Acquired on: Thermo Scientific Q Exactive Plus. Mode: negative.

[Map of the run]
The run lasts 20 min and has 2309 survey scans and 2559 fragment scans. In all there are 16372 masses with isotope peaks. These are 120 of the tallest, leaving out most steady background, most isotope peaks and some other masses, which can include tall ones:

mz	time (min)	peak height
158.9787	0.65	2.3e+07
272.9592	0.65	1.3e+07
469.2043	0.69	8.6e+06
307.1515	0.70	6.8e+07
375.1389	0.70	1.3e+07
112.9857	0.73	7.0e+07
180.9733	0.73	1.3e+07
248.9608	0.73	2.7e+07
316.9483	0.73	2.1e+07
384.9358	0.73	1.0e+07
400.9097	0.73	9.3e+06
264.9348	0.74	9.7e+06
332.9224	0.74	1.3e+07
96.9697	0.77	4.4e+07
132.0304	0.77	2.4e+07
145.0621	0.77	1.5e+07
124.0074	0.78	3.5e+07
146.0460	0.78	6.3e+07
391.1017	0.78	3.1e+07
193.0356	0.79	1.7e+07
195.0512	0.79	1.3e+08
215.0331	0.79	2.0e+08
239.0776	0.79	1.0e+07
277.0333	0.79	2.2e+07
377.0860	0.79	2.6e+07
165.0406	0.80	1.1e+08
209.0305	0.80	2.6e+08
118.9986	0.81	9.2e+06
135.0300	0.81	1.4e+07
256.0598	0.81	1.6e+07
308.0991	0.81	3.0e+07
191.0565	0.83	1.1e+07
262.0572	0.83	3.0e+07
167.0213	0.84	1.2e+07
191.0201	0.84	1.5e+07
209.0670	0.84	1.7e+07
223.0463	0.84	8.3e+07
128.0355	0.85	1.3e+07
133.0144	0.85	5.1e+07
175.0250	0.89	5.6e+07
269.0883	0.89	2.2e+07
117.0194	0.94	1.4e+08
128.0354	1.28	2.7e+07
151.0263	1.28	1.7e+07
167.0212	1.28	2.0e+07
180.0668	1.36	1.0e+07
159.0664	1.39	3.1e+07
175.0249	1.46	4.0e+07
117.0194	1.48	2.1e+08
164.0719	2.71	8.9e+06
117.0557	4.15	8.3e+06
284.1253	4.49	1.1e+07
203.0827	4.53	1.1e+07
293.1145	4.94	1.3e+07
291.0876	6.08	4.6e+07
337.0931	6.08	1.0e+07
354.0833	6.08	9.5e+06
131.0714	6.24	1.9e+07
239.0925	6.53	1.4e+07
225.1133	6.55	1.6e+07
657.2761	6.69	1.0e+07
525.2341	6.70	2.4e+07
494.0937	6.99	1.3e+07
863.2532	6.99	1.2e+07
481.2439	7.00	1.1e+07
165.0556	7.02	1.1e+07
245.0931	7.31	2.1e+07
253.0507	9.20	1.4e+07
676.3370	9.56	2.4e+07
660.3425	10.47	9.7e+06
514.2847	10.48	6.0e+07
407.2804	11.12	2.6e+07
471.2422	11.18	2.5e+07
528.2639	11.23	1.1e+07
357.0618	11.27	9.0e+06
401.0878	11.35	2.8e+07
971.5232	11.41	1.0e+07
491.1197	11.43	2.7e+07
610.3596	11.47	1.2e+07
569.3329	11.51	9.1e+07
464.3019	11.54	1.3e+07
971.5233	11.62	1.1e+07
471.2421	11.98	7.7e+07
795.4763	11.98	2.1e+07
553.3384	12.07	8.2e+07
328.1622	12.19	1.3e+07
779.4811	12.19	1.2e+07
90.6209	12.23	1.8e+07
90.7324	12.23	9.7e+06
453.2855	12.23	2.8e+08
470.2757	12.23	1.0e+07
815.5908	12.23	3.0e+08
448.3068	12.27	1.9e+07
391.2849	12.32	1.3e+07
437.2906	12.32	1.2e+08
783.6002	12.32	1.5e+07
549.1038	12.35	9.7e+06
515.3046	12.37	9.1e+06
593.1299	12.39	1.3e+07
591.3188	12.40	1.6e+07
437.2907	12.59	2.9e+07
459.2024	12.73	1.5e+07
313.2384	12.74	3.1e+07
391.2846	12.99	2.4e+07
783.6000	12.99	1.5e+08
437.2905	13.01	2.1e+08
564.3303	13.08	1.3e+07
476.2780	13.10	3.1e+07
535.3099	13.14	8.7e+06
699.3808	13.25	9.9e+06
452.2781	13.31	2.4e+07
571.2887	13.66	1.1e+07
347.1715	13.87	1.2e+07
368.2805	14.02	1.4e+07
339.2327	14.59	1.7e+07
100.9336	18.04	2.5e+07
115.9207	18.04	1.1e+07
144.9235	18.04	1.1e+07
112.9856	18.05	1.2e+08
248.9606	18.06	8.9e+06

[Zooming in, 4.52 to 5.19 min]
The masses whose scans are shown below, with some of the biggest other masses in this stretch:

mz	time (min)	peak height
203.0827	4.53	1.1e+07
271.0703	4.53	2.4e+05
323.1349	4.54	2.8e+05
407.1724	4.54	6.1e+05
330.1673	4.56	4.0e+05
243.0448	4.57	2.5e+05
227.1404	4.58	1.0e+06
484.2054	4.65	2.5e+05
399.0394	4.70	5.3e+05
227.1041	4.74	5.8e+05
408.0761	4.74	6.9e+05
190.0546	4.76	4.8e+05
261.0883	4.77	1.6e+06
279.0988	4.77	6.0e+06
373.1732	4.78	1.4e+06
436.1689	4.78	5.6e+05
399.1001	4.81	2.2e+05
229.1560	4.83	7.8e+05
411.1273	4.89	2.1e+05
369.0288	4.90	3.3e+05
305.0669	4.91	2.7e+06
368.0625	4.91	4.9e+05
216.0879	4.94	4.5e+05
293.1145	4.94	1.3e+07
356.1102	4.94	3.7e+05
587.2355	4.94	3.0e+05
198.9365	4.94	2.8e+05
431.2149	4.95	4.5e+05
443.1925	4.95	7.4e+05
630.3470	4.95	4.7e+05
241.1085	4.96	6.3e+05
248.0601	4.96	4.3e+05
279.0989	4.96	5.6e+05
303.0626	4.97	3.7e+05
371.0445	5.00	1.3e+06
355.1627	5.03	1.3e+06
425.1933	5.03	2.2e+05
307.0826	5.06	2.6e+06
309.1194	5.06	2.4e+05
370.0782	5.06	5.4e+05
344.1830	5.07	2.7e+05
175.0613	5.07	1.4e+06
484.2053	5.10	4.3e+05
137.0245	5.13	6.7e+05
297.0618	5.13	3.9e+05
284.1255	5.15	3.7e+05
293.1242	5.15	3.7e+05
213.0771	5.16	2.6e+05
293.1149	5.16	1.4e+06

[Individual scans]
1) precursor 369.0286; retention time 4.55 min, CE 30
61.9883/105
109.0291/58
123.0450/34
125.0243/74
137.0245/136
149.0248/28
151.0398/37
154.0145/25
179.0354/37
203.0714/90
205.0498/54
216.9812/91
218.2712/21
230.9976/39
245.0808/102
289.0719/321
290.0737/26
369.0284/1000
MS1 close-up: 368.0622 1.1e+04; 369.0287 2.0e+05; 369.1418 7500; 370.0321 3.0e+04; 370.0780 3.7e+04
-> The ion is C15H13O9S-.
Peak assignments:
  369.0284 = C15H13O9S- (precursor)
  289.0719 = C15H13O6- loss of SO3
  230.9976 = C8H7O6S-
  216.9812 = C7H5O6S-
  205.0498 = C11H9O4-
  203.0714 = C12H11O3-
  179.0354 = C9H7O4-
  151.0398 = C8H7O3-
  149.0248 = C8H5O3-
  137.0245 = C7H5O3-
  125.0243 = C6H5O3-
  123.0450 = C7H7O2-
  109.0291 = C6H5O2-

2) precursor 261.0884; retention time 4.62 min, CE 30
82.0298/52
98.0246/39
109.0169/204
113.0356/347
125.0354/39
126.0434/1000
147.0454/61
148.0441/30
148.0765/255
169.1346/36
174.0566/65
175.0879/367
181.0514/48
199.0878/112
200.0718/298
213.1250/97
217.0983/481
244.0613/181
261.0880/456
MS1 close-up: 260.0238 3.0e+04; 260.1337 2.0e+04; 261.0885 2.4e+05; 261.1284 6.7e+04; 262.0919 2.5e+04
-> The ion is C13H13N2O4-. Class: Carboxylic acids and derivatives.
Peak assignments:
  261.0880 = C13H13N2O4- (precursor)
  244.0613 = C13H10NO4- loss of NH3
  217.0983 = C12H13N2O2- loss of CO2
  200.0718 = C12H10NO2- loss of CH3NO2
  199.0878 = C12H11N2O- loss of CH2O3
  181.0514 = C9H9O4- loss of C4H4N2
  175.0879 = C10H11N2O- loss of C3H2O3
  174.0566 = C10H8NO2- loss of C3H5NO2
  148.0765 = C9H10NO-
  147.0454 = C9H7O2-
  126.0434 = C5H6N2O2-•
  113.0356 = C4H5N2O2-
  109.0169 = C5H3NO2-•
  82.0298 = C4H4NO-

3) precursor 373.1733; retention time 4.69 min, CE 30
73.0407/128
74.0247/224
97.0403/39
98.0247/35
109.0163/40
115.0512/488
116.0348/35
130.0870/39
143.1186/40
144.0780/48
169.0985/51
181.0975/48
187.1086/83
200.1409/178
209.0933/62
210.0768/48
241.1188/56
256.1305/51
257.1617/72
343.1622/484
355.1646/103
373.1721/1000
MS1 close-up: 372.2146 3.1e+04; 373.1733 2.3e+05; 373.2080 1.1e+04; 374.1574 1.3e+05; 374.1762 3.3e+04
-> Likely formula C15H26N4O7 ([M-H]-, ion C15H25N4O7-). Class: Polypeptides.
Peak assignments:
  373.1721 = C15H25N4O7- (precursor)
  343.1622 = C14H23N4O6- loss of CH2O
  257.1617 = C11H21N4O3-
  256.1305 = C11H18N3O4-
  241.1188 = C11H17N2O4-
  210.0768 = C10H12NO4-
  209.0933 = C10H13N2O3-
  200.1409 = C9H18N3O2-
  187.1086 = C8H15N2O3-
  181.0975 = C9H13N2O2-
  169.0985 = C8H13N2O2-
  144.0780 = C5H10N3O2-
  143.1186 = C7H15N2O-
  130.0870 = C6H12NO2-
  116.0348 = C4H6NO3-
  115.0512 = C4H7N2O2-
  98.0247 = C4H4NO2-
  97.0403 = C4H5N2O-
  74.0247 = C2H4NO2-
  73.0407 = C2H5N2O-

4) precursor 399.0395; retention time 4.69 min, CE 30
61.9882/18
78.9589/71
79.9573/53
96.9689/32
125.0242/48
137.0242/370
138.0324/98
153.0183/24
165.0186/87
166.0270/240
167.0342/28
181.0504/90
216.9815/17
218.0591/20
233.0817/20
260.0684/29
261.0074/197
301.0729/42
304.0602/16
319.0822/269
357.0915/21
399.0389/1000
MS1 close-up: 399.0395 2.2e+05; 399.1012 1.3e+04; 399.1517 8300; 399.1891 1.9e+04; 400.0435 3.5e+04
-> Tentatively COc1c(O)cc(C2Oc3cc(O)cc(O)c3CC2O)cc1OS(=O)(=O)O or a related isomer (C16H16O10S, [M-H]-).
Peak assignments:
  399.0389 = C16H15O10S- (precursor)
  319.0822 = C16H15O7- loss of SO3
  261.0074 = C9H9O7S-
  233.0817 = C13H13O4-
  216.9815 = C7H5O6S-
  181.0504 = C9H9O4-
  167.0342 = C8H7O4-
  166.0270 = C8H6O4-•
  165.0186 = C8H5O4-
  153.0183 = C7H5O4-
  138.0324 = C7H6O3-•
  137.0242 = C7H5O3-
  125.0242 = C6H5O3-
Candidates for C16H16O10S [M-H]-, with the chance of each:
  COc1c(O)cc(C2Oc3cc(O)cc(O)c3CC2O)cc1OS(=O)(=O)O 18%
  none of these 82%

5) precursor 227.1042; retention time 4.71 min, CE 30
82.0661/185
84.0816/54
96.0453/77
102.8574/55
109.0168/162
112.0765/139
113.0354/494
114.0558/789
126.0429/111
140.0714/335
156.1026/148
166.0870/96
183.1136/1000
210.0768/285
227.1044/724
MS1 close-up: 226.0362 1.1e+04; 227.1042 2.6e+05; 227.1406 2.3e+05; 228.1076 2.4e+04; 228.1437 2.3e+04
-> Likely formula C10H16N2O4 ([M-H]-, ion C10H15N2O4-).
Peak assignments:
  227.1044 = C10H15N2O4- (precursor)
  210.0768 = C10H12NO4- loss of NH3
  183.1136 = C9H15N2O2- loss of CO2
  166.0870 = C9H12NO2- loss of CH3NO2
  156.1026 = C8H14NO2- loss of C2HNO2
  140.0714 = C7H10NO2- loss of C3H5NO2
  126.0429 = C5H6N2O2-•
  114.0558 = C5H8NO2-
  113.0354 = C4H5N2O2-
  112.0765 = C6H10NO-
  109.0168 = C5H3NO2-•
  96.0453 = C5H6NO-
  84.0816 = C5H10N-
  82.0661 = C5H8N-

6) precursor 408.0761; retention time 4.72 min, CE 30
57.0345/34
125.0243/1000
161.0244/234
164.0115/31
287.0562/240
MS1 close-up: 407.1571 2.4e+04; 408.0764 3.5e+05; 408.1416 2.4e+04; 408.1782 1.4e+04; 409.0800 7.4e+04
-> Likely formula C18H19NO8S ([M-H]-, ion C18H18NO8S-).
Peak assignments:
  287.0562 = C15H11O6-
  161.0244 = C9H5O3-
  125.0243 = C6H5O3-

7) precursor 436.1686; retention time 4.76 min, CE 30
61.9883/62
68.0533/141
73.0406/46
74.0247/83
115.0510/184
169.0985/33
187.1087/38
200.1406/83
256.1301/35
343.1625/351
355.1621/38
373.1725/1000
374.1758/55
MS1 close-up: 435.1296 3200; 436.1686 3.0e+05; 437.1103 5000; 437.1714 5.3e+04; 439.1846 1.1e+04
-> Appears at about the same time as scan 3, and the two masses fit one molecule, C15H26N4O7, as [M-H]- there and [M+NO3]- here. From this scan alone: No confident formula. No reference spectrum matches.

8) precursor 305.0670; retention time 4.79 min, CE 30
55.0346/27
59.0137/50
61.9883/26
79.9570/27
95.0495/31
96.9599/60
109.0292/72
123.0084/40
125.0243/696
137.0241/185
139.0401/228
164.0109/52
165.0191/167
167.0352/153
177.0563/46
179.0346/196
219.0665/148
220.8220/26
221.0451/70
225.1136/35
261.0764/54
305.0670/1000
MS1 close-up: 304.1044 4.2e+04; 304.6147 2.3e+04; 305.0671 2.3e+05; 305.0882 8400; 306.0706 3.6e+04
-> [M-H]-, C15H14O7, Oc1cc(O)c2c(c1)OC(c1cc(O)c(O)c(O)c1)C(O)C2, Epigallocatechin [level 2] Regioisomers cannot be ruled out by MS2.
Peak assignments:
  305.0670 = C15H13O7- (precursor)
  261.0764 = C14H13O5- loss of CO2
  221.0451 = C11H9O5- loss of C4H4O2
  219.0665 = C12H11O4- loss of C3H2O3
  179.0346 = C9H7O4-
  177.0563 = C10H9O3-
  167.0352 = C8H7O4-
  165.0191 = C8H5O4-
  139.0401 = C7H7O3-
  137.0241 = C7H5O3-
  125.0243 = C6H5O3-
  109.0292 = C6H5O2-

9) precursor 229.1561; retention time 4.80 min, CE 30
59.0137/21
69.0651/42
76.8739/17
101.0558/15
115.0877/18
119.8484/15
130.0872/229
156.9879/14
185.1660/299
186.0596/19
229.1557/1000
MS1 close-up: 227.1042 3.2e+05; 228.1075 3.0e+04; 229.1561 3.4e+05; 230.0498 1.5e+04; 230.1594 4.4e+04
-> Likely formula C11H22N2O3 ([M-H]-, ion C11H21N2O3-).
Peak assignments:
  229.1557 = C11H21N2O3- (precursor)
  185.1660 = C10H21N2O- loss of CO2
  130.0872 = C6H12NO2- loss of C5H9NO
  115.0877 = C5H11N2O-
  59.0137 = C2H3O2-
Candidates for C11H22N2O3 [M-H]-, with the chance of each:
  Valylleucine, CC(C)CC(NC(=O)C(N)C(C)C)C(=O)O 19%
  ValylIsoleucine, CCC(C)C(NC(=O)C(N)C(C)C)C(=O)O 10%
  none of these 71%

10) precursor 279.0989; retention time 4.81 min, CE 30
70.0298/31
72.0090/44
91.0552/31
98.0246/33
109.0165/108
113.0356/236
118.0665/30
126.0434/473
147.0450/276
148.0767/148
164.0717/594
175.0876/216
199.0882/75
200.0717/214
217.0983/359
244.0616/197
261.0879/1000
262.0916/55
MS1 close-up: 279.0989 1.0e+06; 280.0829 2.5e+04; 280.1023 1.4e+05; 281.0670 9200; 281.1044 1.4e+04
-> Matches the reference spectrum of Asp-Phe. Formula C13H16N2O5, ion [M-H]-, structure NC(CC(=O)O)C(=O)NC(Cc1ccccc1)C(=O)O.
Peak assignments:
  261.0879 = C13H13N2O4- loss of H2O
  244.0616 = C13H10NO4- loss of H2O + NH3
  217.0983 = C12H13N2O2- loss of CH2O3
  200.0717 = C12H10NO2- loss of CH5NO3
  199.0882 = C12H11N2O- loss of CH4O4
  175.0876 = C10H11N2O-
  164.0717 = C9H10NO2-
  148.0767 = C9H10NO-
  147.0450 = C9H7O2-
  126.0434 = C5H6N2O2-•
  118.0665 = C8H8N-
  113.0356 = C4H5N2O2-
  109.0165 = C5H3NO2-•
  98.0246 = C4H4NO2-
  91.0552 = C7H7-
  72.0090 = C2H2NO2-
  70.0298 = C3H4NO-

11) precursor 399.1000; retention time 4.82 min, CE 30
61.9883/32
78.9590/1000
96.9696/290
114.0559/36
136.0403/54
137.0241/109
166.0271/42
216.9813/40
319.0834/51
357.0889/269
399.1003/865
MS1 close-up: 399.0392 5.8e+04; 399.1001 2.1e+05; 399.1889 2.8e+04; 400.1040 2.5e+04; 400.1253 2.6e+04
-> Likely formula C13H25N2O8PS ([M-H]-, ion C13H24N2O8PS-).
Peak assignments:
  399.1003 = C13H24N2O8PS- (precursor)
  357.0889 = C11H22N2O7PS- loss of C2H2O
  166.0271 = C4H9NO4P-
  137.0241 = C7H5O3-
  136.0403 = C7H6NO2-
  96.9696 = H2O4P-
  78.9590 = O3P-
Candidates for C13H25N2O8PS [M-H]-, with the chance of each:
  S-acetylphosphopantotheine, CC(=O)SCCNC(=O)CCNC(=O)C(O)C(C)(C)COP(=O)(O)O 45%
  none of these 55%

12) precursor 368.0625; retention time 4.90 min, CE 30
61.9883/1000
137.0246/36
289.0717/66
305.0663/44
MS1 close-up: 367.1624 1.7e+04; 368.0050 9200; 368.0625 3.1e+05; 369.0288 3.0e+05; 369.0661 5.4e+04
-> Appears at about the same time as scan 8, and together they fit one molecule, C15H14O7, as [M-H]- there and [M+NO3]- here. The ion is then C15H14NO10-.

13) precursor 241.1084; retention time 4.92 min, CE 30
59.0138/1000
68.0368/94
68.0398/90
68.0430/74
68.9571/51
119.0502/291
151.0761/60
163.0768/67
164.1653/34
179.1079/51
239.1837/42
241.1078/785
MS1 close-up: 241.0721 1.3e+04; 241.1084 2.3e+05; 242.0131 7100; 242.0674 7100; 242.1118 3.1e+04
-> The ion is C12H17O5-.
Peak assignments:
  241.1078 = C12H17O5- (precursor)
  179.1079 = C11H15O2- loss of CH2O3
  163.0768 = C10H11O2- loss of C2H6O3
  151.0761 = C9H11O2- loss of C3H6O3
  119.0502 = C8H7O-
  59.0138 = C2H3O2-

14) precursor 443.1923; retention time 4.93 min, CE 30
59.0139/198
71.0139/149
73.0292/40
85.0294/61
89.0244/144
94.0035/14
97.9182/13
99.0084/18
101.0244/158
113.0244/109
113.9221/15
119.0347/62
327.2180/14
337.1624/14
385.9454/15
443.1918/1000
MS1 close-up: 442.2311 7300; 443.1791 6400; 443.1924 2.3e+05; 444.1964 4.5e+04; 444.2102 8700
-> Likely formula C21H32O10 ([M-H]-, ion C21H31O10-).
Peak assignments:
  443.1918 = C21H31O10- (precursor)
  327.2180 = C18H31O5-
  119.0347 = C4H7O4-
  113.0244 = C5H5O3-
  101.0244 = C4H5O3-
  99.0084 = C4H3O3-
  89.0244 = C3H5O3-
  85.0294 = C4H5O2-
  73.0292 = C3H5O2-
  71.0139 = C3H3O2-
  59.0139 = C2H3O2-
Candidates for C21H32O10 [M-H]-, with the chance of each:
  dihydrophaseic acid 4-O-glucoside, CC(C=CC1(O)C2(C)COC1(C)CC(OC1OC(CO)C(O)C(O)C1O)C2)=CC(=O)O 16%
  none of these 84%

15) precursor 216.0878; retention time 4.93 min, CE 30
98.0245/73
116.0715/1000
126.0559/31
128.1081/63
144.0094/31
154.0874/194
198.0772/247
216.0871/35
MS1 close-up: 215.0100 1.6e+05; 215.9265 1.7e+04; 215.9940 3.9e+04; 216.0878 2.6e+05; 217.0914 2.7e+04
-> [M-H]- of C9H15NO5; best candidate, uncertain: 2-(3-carboxypropanoylamino)-3-methylbutanoic acid, CC(C)C(NC(=O)CCC(=O)O)C(=O)O. Class: Carboxylic acids and derivatives.
Peak assignments:
  216.0871 = C9H14NO5- (precursor)
  198.0772 = C9H12NO4- loss of H2O
  154.0874 = C8H12NO2- loss of CH2O3
  128.1081 = C7H14NO- loss of C2O4
  116.0715 = C5H10NO2-
  98.0245 = C4H4NO2-
Candidates for C9H15NO5 [M-H]-, with the chance of each:
  2-(3-carboxypropanoylamino)-3-methylbutanoic acid, CC(C)C(NC(=O)CCC(=O)O)C(=O)O 67%
  N-(3-carboxypropanoyl)-norvaline, CCCC(NC(=O)CCC(=O)O)C(=O)O 8%
  none of these 25%

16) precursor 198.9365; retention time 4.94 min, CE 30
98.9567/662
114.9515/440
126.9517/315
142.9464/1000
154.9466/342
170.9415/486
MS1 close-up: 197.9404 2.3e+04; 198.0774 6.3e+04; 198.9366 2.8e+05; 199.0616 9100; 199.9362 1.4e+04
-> Reads as inorganic or metal-containing ion.

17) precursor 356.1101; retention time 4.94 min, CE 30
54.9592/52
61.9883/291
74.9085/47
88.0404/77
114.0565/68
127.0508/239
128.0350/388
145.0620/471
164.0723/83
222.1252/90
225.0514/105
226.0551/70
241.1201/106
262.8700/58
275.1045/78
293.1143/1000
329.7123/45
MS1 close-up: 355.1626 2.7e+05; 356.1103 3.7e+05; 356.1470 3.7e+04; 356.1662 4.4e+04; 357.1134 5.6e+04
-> Ion formula probably C14H18N3O8-.
Peak assignments:
  241.1201 = C11H17N2O4-
  225.0514 = C9H9N2O5-
  222.1252 = C11H16N3O2-
  164.0723 = C9H10NO2-
  145.0620 = C5H9N2O3-
  128.0350 = C5H6NO3-
  127.0508 = C5H7N2O2-
  114.0565 = C5H8NO2-
  88.0404 = C3H6NO2-

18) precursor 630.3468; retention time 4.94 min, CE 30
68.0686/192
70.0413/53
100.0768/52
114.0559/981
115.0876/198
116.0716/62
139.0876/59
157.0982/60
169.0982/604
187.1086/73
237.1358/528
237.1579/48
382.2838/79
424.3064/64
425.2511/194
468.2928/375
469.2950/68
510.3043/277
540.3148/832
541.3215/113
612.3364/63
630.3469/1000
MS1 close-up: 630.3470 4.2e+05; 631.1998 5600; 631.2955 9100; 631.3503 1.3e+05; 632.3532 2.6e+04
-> Neutral losses: C6H10O5 to 468.2928. No confident formula. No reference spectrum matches.

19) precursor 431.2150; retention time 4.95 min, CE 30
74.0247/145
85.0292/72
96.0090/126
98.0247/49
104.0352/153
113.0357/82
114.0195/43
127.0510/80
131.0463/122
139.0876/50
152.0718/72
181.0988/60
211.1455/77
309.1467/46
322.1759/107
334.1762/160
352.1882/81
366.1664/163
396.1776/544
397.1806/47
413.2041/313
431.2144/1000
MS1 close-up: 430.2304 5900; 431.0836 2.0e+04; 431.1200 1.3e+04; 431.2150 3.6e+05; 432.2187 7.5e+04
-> Likely formula C18H32N4O8 ([M-H]-, ion C18H31N4O8-).
Peak assignments:
  431.2144 = C18H31N4O8- (precursor)
  413.2041 = C18H29N4O7- loss of H2O
  396.1776 = C18H26N3O7- loss of H2O + NH3
  366.1664 = C17H24N3O6-
  352.1882 = C17H26N3O5- loss of CH5NO3
  334.1762 = C17H24N3O4-
  211.1455 = C11H19N2O2-
  181.0988 = C9H13N2O2-
  152.0718 = C8H10NO2-
  139.0876 = C7H11N2O-
  131.0463 = C4H7N2O3-
  127.0510 = C5H7N2O2-
  114.0195 = C4H4NO3-
  113.0357 = C4H5N2O2-
  104.0352 = C3H6NO3-
  98.0247 = C4H4NO2-
  96.0090 = C4H2NO2-
  85.0292 = C4H5O2-
  74.0247 = C2H4NO2-
Candidates for C18H32N4O8 [M-H]-, with the chance of each:
  Asp-Leu-Val-Ser, CC(C)CC(NC(=O)C(N)CC(=O)O)C(=O)NC(C(=O)NC(CO)C(=O)O)C(C)C 15%
  CCC(C)C(NC(=O)C(NC(=O)C(N)CC(=O)O)C(C)C)C(=O)NC(CO)C(=O)O (in silico) 4%
  CC(C)CC(NC(=O)C(NC(=O)C(N)CC(=O)O)C(C)C)C(=O)NC(CO)C(=O)O (in silico) 3%
  none of these 78%

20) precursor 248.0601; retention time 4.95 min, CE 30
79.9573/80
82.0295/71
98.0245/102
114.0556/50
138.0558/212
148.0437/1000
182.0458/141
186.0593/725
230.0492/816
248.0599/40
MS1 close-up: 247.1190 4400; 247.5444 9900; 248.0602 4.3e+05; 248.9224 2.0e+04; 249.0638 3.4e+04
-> [M-H]- of C9H15NO5S; best candidate, uncertain: N-succinyl methionine, CSCCC(NC(=O)CCC(=O)O)C(=O)O. Class: Carboxylic acids and derivatives.
Peak assignments:
  248.0599 = C9H14NO5S- (precursor)
  230.0492 = C9H12NO4S- loss of H2O
  186.0593 = C8H12NO2S- loss of CH2O3
  182.0458 = C8H8NO4-
  148.0437 = C5H10NO2S-
  138.0558 = C7H8NO2-
  114.0556 = C5H8NO2-
  98.0245 = C4H4NO2-
  82.0295 = C4H4NO-
Candidates for C9H15NO5S [M-H]-, with the chance of each:
  N-succinyl methionine, CSCCC(NC(=O)CCC(=O)O)C(=O)O 65%
  none of these 35%

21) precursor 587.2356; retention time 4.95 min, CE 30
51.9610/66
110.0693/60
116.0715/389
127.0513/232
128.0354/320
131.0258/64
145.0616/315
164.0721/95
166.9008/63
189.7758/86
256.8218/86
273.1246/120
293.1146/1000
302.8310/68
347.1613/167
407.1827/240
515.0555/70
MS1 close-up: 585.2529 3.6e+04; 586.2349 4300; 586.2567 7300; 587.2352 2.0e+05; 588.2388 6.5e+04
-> The ion is C28H35N4O10-. A better scan would help confirm this.
Peak assignments:
  407.1827 = C20H27N2O7-
  347.1613 = C18H23N2O5-
  293.1146 = C14H17N2O5-
  273.1246 = C15H17N2O3-
  164.0721 = C9H10NO2-
  145.0616 = C5H9N2O3-
  128.0354 = C5H6NO3-
  127.0513 = C5H7N2O2-
  116.0715 = C5H10NO2-

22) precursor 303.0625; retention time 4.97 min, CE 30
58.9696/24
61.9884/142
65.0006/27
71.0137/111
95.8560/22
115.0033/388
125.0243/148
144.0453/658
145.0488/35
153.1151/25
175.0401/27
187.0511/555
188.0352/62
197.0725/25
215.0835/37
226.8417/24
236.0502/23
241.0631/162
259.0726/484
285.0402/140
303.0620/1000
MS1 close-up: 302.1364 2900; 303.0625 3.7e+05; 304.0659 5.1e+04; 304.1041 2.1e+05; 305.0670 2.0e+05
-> The ion is C14H11N2O6-.
Peak assignments:
  303.0620 = C14H11N2O6- (precursor)
  259.0726 = C13H11N2O4- loss of CO2
  188.0352 = C10H6NO3-
  187.0511 = C10H7N2O2-
  175.0401 = C10H7O3-
  144.0453 = C9H6NO-
  125.0243 = C6H5O3-
  115.0033 = C4H3O4-
  71.0137 = C3H3O2-

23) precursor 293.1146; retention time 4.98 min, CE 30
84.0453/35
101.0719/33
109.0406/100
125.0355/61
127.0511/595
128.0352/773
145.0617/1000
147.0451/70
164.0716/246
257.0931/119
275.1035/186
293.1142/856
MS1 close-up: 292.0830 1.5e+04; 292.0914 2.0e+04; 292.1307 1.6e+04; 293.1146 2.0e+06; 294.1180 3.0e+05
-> The ion is C14H17N2O5-.
Peak assignments:
  293.1142 = C14H17N2O5- (precursor)
  275.1035 = C14H15N2O4- loss of H2O
  257.0931 = C14H13N2O3- loss of 2 H2O
  164.0716 = C9H10NO2-
  147.0451 = C9H7O2-
  145.0617 = C5H9N2O3-
  128.0352 = C5H6NO3-
  127.0511 = C5H7N2O2-
  125.0355 = C5H5N2O2-
  109.0406 = C5H5N2O-

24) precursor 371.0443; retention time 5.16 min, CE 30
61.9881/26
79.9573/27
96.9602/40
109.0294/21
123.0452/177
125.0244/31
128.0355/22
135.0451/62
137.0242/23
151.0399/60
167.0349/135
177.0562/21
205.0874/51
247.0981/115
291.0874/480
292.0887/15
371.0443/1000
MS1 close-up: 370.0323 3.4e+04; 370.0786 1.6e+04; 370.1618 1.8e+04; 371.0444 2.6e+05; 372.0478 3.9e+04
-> Likely formula C15H16O9S ([M-H]-, ion C15H15O9S-).
Peak assignments:
  371.0443 = C15H15O9S- (precursor)
  291.0874 = C15H15O6- loss of SO3
  247.0981 = C14H15O4-
  205.0874 = C12H13O3-
  177.0562 = C10H9O3-
  167.0349 = C8H7O4-
  151.0399 = C8H7O3-
  137.0242 = C7H5O3-
  135.0451 = C8H7O2-
  125.0244 = C6H5O3-
  123.0452 = C7H7O2-
  109.0294 = C6H5O2-
  96.9602 = HO4S-

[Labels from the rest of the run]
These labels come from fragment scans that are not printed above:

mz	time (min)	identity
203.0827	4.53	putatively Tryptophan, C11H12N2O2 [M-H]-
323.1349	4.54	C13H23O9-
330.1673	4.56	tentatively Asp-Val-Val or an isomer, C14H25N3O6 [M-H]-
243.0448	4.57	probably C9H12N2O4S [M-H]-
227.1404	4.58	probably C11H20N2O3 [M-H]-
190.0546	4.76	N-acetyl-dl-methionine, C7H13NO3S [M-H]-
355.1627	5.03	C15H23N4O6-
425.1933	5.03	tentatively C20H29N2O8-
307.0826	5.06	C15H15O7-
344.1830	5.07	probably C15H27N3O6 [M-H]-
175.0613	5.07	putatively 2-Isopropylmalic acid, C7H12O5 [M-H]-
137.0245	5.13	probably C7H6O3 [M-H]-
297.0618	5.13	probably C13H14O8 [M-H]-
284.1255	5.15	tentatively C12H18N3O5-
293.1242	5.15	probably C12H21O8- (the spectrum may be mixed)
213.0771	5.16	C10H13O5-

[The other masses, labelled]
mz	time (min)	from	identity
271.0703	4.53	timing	probably [M-H+HCOONa]- of the molecule that gives 203.0827 (putatively Tryptophan)
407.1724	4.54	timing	probably [2M-H]- of the molecule that gives 203.0827 (putatively Tryptophan)
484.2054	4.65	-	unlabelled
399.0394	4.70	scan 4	tentatively COc1c(O)cc(C2Oc3cc(O)cc(O)c3CC2O)cc1OS(=O)(=O)O or an isomer, C16H16O10S [M-H]-
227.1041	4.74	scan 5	probably C10H16N2O4 [M-H]-
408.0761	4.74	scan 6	probably C18H19NO8S [M-H]-
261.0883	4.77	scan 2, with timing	probably [M-H-H2O]- of the molecule that gives 279.0988 (putatively Asp-Phe)
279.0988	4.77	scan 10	putatively Asp-Phe, C13H16N2O5 [M-H]-
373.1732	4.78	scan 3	probably C15H26N4O7 [M-H]-
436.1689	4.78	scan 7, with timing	probably [M+NO3]- of the molecule that gives 373.1732 (C15H26N4O7)
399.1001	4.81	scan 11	probably C13H25N2O8PS [M-H]-
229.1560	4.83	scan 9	probably C11H22N2O3 [M-H]-
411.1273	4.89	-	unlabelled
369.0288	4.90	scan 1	C15H13O9S-
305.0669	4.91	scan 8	putatively Epigallocatechin, C15H14O7 [M-H]-
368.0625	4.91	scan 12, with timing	probably [M+NO3]- of the molecule that gives 305.0669 (putatively Epigallocatechin)
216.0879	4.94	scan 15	tentatively 2-(3-carboxypropanoylamino)-3-methylbutanoic acid, C9H15NO5 [M-H]-
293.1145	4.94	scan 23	C14H17N2O5-, which with 356.1102 and 587.2355 fits [M-H]- of C14H18N2O5
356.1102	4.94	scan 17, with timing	probably [M+NO3]- of the molecule that gives 293.1145 (C14H18N2O5)
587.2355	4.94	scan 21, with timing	probably [2M-H]- of the molecule that gives 293.1145 (C14H18N2O5)
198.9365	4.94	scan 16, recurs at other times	probably an inorganic or metal-containing ion (perhaps background, or a peak's tail)
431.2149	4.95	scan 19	probably C18H32N4O8 [M-H]-
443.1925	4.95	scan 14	probably C21H32O10 [M-H]-
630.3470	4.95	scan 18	unlabelled
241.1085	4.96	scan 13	C12H17O5-
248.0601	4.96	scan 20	tentatively N-succinyl methionine, C9H15NO5S [M-H]-
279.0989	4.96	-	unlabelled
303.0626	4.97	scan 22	C14H11N2O6-
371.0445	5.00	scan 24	probably C15H16O9S [M-H]-
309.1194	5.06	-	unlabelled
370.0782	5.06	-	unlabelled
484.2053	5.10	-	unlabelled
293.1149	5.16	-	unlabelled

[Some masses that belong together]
- At 4.53 min, 3 masses probably come from one molecule, putatively Tryptophan (C11H12N2O2): 203.0827 [M-H]-, 271.0703 [M-H+HCOONa]- and 407.1724 [2M-H]-.
- At 4.77 min, 2 masses probably come from one molecule, putatively Asp-Phe (C13H16N2O5): 279.0988 [M-H]- and 261.0883 [M-H-H2O]-.
- At 4.78 min, 2 masses probably come from one molecule, C15H26N4O7: 373.1732 [M-H]- and 436.1689 [M+NO3]-.
- At 4.91 min, 2 masses probably come from one molecule, putatively Epigallocatechin (C15H14O7): 305.0669 [M-H]- and 368.0625 [M+NO3]-.
- At 4.94 min, 3 masses probably come from one molecule, C14H18N2O5: 293.1145 [M-H]-, 356.1102 [M+NO3]- and 587.2355 [2M-H]-.